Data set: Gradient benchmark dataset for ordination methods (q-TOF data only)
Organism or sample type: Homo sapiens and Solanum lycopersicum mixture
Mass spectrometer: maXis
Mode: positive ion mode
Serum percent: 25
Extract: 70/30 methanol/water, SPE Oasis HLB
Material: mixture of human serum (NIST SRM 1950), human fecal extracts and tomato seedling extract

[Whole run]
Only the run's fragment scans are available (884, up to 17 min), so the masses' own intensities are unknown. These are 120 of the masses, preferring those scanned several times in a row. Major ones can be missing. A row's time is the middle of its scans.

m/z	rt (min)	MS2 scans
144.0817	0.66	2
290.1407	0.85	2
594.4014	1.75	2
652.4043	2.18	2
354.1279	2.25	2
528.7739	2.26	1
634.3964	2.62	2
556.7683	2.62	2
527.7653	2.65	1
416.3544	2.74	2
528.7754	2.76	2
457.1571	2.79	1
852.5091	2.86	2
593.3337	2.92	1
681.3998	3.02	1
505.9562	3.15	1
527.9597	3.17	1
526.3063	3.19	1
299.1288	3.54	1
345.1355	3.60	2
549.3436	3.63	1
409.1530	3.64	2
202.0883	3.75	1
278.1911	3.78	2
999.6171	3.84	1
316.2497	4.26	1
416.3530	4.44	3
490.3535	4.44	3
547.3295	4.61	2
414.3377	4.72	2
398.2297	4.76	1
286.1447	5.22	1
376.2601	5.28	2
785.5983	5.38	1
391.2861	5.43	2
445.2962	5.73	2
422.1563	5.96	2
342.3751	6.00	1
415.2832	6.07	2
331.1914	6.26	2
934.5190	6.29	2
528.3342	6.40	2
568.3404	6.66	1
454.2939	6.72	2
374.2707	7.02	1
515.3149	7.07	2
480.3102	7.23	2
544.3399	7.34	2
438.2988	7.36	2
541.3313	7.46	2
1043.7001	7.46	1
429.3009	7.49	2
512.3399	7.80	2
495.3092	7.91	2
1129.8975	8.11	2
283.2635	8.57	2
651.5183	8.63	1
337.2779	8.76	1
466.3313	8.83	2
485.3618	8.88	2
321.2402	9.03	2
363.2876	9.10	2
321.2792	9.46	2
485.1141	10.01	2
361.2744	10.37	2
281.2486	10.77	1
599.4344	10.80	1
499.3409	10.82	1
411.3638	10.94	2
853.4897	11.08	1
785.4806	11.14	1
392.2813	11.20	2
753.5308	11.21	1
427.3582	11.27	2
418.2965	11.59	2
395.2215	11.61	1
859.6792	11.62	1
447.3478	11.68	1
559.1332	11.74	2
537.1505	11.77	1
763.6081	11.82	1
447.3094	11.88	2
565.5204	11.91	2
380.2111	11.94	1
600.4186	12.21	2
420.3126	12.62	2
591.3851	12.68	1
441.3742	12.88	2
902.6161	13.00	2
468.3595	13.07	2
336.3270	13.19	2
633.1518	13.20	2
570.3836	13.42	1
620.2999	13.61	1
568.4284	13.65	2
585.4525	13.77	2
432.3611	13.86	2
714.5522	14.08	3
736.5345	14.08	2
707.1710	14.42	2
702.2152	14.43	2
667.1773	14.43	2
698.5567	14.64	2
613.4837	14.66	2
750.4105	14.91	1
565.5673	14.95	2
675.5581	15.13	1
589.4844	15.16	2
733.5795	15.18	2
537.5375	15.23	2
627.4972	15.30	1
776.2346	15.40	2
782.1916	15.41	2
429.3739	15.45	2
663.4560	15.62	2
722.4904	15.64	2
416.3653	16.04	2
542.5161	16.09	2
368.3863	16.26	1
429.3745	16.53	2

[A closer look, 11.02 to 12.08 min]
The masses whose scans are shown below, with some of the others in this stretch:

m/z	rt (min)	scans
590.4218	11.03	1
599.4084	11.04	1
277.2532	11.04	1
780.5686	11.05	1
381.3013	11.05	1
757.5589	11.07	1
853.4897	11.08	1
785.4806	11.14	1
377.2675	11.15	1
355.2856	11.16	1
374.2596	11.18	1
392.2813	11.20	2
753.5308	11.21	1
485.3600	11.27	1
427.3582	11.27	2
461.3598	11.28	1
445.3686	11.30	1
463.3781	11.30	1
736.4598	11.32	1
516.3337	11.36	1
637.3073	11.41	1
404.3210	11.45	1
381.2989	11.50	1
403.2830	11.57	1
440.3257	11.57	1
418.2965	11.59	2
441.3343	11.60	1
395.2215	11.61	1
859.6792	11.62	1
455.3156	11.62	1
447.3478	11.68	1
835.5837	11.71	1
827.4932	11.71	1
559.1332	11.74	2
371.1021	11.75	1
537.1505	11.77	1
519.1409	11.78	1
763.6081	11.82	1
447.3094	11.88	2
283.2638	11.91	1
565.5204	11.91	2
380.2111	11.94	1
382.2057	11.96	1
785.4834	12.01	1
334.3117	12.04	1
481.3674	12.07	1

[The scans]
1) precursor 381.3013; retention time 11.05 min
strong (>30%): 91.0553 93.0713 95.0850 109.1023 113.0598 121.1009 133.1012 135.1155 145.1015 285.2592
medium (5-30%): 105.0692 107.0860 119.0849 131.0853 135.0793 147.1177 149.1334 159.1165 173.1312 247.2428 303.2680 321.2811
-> Ion C23H41O4+, likely [M+H]+ of C23H40O4; structure open.
Assigned peaks: 321.2811 = C21H37O2+ (C2H4O2 lost); 303.2680 = C21H35O+ (C2H6O3 lost); 285.2592 = C21H33+; 247.2428 = C18H31+ (C5H10O4 lost); 159.1165 = C12H15+; 149.1334 = C11H17+; 147.1177 = C11H15+; 145.1015 = C11H13+; 133.1012 = C10H13+; 131.0853 = C10H11+; 121.1009 = C9H13+; 119.0849 = C9H11+; 113.0598 = C6H9O2+; 109.1023 = C8H13+; 107.0860 = C8H11+; 105.0692 = C8H9+; 95.0850 = C7H11+; 91.0553 = C7H7+

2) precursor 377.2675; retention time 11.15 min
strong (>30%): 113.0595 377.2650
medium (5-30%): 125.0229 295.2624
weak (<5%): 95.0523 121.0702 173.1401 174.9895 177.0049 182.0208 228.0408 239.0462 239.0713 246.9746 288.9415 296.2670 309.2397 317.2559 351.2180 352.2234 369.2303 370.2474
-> Formula candidates: C23H37O4+ 0.11. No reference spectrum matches.

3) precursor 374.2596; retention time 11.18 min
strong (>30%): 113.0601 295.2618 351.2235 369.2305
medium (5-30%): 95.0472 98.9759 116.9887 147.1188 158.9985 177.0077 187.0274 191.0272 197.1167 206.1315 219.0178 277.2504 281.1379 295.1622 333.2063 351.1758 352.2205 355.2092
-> By mass alone: 113.0601 C6H9O2+. No confident formula. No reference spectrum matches.

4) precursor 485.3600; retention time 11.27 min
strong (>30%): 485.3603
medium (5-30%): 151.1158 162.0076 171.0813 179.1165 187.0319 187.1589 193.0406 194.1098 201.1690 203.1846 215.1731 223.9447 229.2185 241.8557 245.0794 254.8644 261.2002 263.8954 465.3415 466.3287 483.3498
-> The ion is C29H50NaO4+. This ion alone may not settle the call.

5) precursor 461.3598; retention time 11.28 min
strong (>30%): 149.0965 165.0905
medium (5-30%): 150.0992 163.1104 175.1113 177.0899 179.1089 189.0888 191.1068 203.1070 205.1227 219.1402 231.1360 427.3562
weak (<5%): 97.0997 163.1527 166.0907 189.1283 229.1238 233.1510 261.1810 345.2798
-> By mass alone: 149.0965 C10H13O+. Formula candidates: C24H49N2O6+ 0.28. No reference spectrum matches.

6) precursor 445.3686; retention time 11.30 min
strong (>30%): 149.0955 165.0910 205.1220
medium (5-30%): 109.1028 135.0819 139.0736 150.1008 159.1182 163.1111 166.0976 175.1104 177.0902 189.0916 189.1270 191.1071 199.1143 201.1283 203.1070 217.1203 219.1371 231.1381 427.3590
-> The ion is C29H49O3+. Likely class: Prenol lipids. This scan alone may not settle the call.
Assigned peaks: 427.3590 = C29H47O2+ (H2O lost); 231.1381 = C15H19O2+; 205.1220 = C13H17O2+; 203.1070 = C13H15O2+; 201.1283 = C14H17O+; 191.1071 = C12H15O2+; 189.1270 = C13H17O+; 189.0916 = C12H13O2+; 165.0910 = C10H13O2+; 149.0955 = C10H13O+

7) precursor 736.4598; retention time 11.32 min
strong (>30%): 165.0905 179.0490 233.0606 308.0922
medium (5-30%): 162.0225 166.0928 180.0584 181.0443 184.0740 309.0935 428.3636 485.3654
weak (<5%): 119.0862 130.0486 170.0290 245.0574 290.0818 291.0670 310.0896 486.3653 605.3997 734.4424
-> Ion C39H66N3O8S+, likely [M+H]+ of C39H65N3O8S; structure open.
Assigned peaks: 428.3636 = C27H46N3O+; 291.0670 = C18H11O4+; 245.0574 = C12H9N2O4+; 181.0443 = C8H9N2OS+; 180.0584 = C8H10N3S+; 165.0905 = C10H13O2+; 162.0225 = C5H8NO3S+

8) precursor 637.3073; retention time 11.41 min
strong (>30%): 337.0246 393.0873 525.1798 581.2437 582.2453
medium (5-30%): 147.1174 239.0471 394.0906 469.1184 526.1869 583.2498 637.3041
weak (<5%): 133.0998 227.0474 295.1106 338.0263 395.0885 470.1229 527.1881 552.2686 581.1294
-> Ion formula probably C33H51O8P2+.
Assigned peaks: 637.3041 = precursor; 581.2437 = C29H43O8P2+ (C4H8 lost); 526.1869 = C25H36O8P2+•; 525.1798 = C25H35O8P2+ (C8H16 lost); 469.1184 = C21H27O8P2+ (C12H24 lost); 393.0873 = C15H23O8P2+; 337.0246 = C11H15O8P2+; 239.0471 = C11H12O4P+; 147.1174 = C11H15+
Chance of each structure for C33H50O8P2 [M+H]+: CC(C)(C)c1ccc(OP2(=O)OCC3(CO2)COP(=O)(Oc2ccc(C(C)(C)C)cc2C(C)(C)C)OC3)c(C(C)(C)C)c1, p=47%; none of these, p=53%

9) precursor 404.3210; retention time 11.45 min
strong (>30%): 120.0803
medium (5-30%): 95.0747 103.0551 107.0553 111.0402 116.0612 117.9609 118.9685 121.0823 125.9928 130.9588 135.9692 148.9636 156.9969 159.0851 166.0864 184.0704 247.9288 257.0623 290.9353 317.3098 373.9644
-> By mass alone: 120.0803 C8H10N+, 103.0551 C8H7+. Often a marker: 120.0803 (phenylalanine immonium); isomers are possible. Formula candidates: C22H46NO3S+ 0.11. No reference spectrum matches.

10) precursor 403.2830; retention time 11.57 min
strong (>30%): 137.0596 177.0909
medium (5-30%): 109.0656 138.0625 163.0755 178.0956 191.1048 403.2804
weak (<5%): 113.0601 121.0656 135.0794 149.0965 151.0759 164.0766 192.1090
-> By mass alone: 109.0656 C7H9O+. Formula candidates: C23H40NaO4+ 0.10. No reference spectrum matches.

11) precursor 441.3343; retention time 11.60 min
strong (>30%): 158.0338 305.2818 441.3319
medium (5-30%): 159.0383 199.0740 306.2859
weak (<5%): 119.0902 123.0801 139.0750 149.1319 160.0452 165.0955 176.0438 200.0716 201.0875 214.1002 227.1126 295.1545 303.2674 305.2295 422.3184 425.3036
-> Ion formula probably C27H46NaO3+. This ion alone may not settle the call.
Assigned peaks: 441.3319 = precursor; 425.3036 = C26H42NaO3+ (CH4 lost); 305.2818 = C19H38NaO+ (C8H8O2 lost); 199.0740 = C11H12NaO2+; 158.0338 = C8H7NaO2+•; 149.1319 = C11H17+

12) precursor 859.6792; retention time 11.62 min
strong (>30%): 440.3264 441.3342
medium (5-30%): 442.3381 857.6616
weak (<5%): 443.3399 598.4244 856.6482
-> Ion formula probably C54H92NaO6+. Likely class: Steroids and steroid derivatives.
Assigned peaks: 441.3342 = C27H46NaO3+; 440.3264 = C27H45NaO3+•

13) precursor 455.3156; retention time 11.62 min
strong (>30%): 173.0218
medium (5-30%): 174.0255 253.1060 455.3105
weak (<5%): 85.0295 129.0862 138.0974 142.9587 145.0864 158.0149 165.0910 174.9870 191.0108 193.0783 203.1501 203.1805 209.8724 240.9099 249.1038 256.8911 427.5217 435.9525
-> Ion formula probably C27H44NaO4+. This scan alone may not settle the call.
Assigned peaks: 455.3105 = precursor; 203.1805 = C15H23+; 173.0218 = C8H6NaO3+

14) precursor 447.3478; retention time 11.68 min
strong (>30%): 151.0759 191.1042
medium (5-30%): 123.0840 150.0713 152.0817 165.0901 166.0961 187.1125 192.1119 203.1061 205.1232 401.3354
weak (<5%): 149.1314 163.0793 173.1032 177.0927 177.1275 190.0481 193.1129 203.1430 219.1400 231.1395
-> Ion formula probably C28H47O4+. This spectrum alone may not be enough to confirm it.
Assigned peaks: 205.1232 = C13H17O2+; 203.1430 = C14H19O+; 203.1061 = C13H15O2+; 187.1125 = C13H15O+; 151.0759 = C9H11O2+
Chance of each structure for C28H46O4 [M+H]+: 13'-Carboxy-gamma-tocopherol, Cc1c(O)cc2c(c1C)OC(C)(CCCC(C)CCCC(C)CCCC(C)C(=O)O)CC2, p=30%; CC1=C(C)C(=O)C(CCC(C)CCCC(C)CCCC(C)CCCC(C)C(=O)O)=CC1=O, p=4%; none of these, p=66%

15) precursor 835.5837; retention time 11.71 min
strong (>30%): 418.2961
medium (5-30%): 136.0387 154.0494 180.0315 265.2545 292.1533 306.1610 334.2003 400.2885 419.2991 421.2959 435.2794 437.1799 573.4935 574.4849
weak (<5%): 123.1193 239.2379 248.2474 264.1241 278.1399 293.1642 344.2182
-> Ion C50H79N2O8+, likely [2M+H]+ of C25H39NO4; structure open. This ion alone may not settle the call.
Assigned peaks: 574.4849 = C36H64NO4+; 435.2794 = C31H35N2+; 421.2959 = C25H41O5+; 418.2961 = C25H40NO4+; 334.2003 = C19H28NO4+; 292.1533 = C16H22NO4+; 278.1399 = C15H20NO4+; 265.2545 = C18H33O+; 264.1241 = C14H18NO4+; 239.2379 = C16H31O+; 154.0494 = C7H8NO3+; 136.0387 = C7H6NO2+

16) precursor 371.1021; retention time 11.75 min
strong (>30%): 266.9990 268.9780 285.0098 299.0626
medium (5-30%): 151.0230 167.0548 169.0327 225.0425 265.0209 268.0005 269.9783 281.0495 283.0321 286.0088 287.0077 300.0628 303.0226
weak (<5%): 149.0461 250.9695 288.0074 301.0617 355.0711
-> Reads as siloxane background ion.

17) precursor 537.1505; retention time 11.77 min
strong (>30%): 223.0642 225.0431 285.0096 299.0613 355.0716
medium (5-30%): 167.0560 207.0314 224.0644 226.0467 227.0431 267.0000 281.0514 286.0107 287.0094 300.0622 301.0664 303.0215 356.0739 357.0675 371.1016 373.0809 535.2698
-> Reads as siloxane background ion.

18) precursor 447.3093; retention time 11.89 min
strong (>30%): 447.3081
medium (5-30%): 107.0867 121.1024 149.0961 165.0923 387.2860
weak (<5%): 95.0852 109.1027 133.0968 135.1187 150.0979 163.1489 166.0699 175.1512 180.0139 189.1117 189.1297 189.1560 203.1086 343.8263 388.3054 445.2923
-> By mass alone: 165.0923 C10H13O2+, 163.1489 C12H19+, 133.0968 C5H13N2O2+, 121.1024 C9H13+, 107.0867 C8H11+, 95.0852 C7H11+. No confident formula. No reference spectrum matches.

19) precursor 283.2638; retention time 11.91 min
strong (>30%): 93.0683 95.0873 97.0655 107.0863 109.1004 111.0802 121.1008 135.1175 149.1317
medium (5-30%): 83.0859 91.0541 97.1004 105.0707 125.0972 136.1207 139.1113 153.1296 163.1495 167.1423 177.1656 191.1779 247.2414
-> Ion C18H35O2+, likely [M+H]+ of C18H34O2; structure open. Likely class: Fatty Acyls.
Assigned peaks: 247.2414 = C18H31+ (2 H2O lost); 139.1113 = C9H15O+ (C9H20O lost); 135.1175 = C10H15+; 125.0972 = C8H13O+ (C10H22O lost); 121.1008 = C9H13+; 111.0802 = C7H11O+ (C11H24O lost); 109.1004 = C8H13+ (C10H22O2 lost); 107.0863 = C8H11+; 105.0707 = C8H9+; 97.1004 = C7H13+ (C11H22O2 lost); 97.0655 = C6H9O+ (C12H26O lost); 91.0541 = C7H7+; 83.0859 = C6H11+

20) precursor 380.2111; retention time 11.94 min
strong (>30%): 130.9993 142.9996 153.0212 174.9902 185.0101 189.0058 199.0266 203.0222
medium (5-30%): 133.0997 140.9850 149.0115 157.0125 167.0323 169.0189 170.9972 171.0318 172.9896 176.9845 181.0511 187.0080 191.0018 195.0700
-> Reads as metal adduct ion.

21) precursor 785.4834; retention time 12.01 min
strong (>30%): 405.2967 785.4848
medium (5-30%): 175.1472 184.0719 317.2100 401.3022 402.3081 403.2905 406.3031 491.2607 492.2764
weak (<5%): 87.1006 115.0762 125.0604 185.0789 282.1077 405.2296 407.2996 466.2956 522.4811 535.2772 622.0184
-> Ion formula probably C43H70NaO11+. This ion alone may not settle the call.
Assigned peaks: 785.4848 = precursor; 491.2607 = C25H40NaO8+; 405.2967 = C23H42NaO4+; 401.3022 = C24H42NaO3+; 185.0789 = C7H14NaO4+; 125.0604 = C7H9O2+

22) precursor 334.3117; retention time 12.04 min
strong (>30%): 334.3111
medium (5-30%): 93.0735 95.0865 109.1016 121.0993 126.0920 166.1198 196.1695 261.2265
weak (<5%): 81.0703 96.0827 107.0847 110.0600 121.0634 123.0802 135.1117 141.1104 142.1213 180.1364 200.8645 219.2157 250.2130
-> Ion formula probably C22H40NO+.

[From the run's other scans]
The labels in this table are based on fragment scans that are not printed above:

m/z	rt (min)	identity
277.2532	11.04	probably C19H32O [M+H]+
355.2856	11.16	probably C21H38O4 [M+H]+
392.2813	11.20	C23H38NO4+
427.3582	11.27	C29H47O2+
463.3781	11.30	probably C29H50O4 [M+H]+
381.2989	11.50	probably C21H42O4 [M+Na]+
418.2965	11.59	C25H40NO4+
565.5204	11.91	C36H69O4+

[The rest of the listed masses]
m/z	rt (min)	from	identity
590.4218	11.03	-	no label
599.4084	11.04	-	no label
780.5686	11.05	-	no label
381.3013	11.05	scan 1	probably C23H40O4 [M+H]+
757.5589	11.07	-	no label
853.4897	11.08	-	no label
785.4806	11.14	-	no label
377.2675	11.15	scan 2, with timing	probably [M+Na]+ of the molecule that gives 355.2856 (C21H38O4)
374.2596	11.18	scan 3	no label
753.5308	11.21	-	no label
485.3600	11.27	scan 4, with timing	probably [M+Na]+ of the molecule that gives 463.3781 (C29H50O4)
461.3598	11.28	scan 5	no label
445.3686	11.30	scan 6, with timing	probably [M+H-H2O]+ of the molecule that gives 463.3781 (C29H50O4)
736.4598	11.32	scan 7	probably C39H65N3O8S [M+H]+
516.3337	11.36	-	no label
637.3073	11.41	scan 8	tentatively C33H51O8P2+
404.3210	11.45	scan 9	no label
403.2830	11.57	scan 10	no label
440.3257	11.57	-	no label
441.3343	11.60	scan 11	tentatively C27H46NaO3+
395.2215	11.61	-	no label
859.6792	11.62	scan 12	tentatively C54H92NaO6+
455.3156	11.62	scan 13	tentatively C27H44NaO4+
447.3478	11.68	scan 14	tentatively C28H47O4+
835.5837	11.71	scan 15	probably C25H39NO4 [2M+H]+
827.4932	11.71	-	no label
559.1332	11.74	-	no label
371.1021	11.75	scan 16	probably a siloxane background ion
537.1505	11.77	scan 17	probably a siloxane background ion
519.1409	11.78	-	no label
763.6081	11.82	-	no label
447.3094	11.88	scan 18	no label
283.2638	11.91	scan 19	probably C18H34O2 [M+H]+
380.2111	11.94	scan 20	probably a metal adduct ion
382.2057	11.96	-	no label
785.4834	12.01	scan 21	tentatively C43H70NaO11+
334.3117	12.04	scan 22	tentatively C22H40NO+
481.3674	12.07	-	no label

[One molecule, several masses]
- At 11.16 min, 2 masses probably come from one molecule, C21H38O4: 355.2856 [M+H]+ and 377.2675 [M+Na]+.
- At 11.30 min, 3 masses probably come from one molecule, C29H50O4: 463.3781 [M+H]+, 485.3600 [M+Na]+ and 445.3686 [M+H-H2O]+.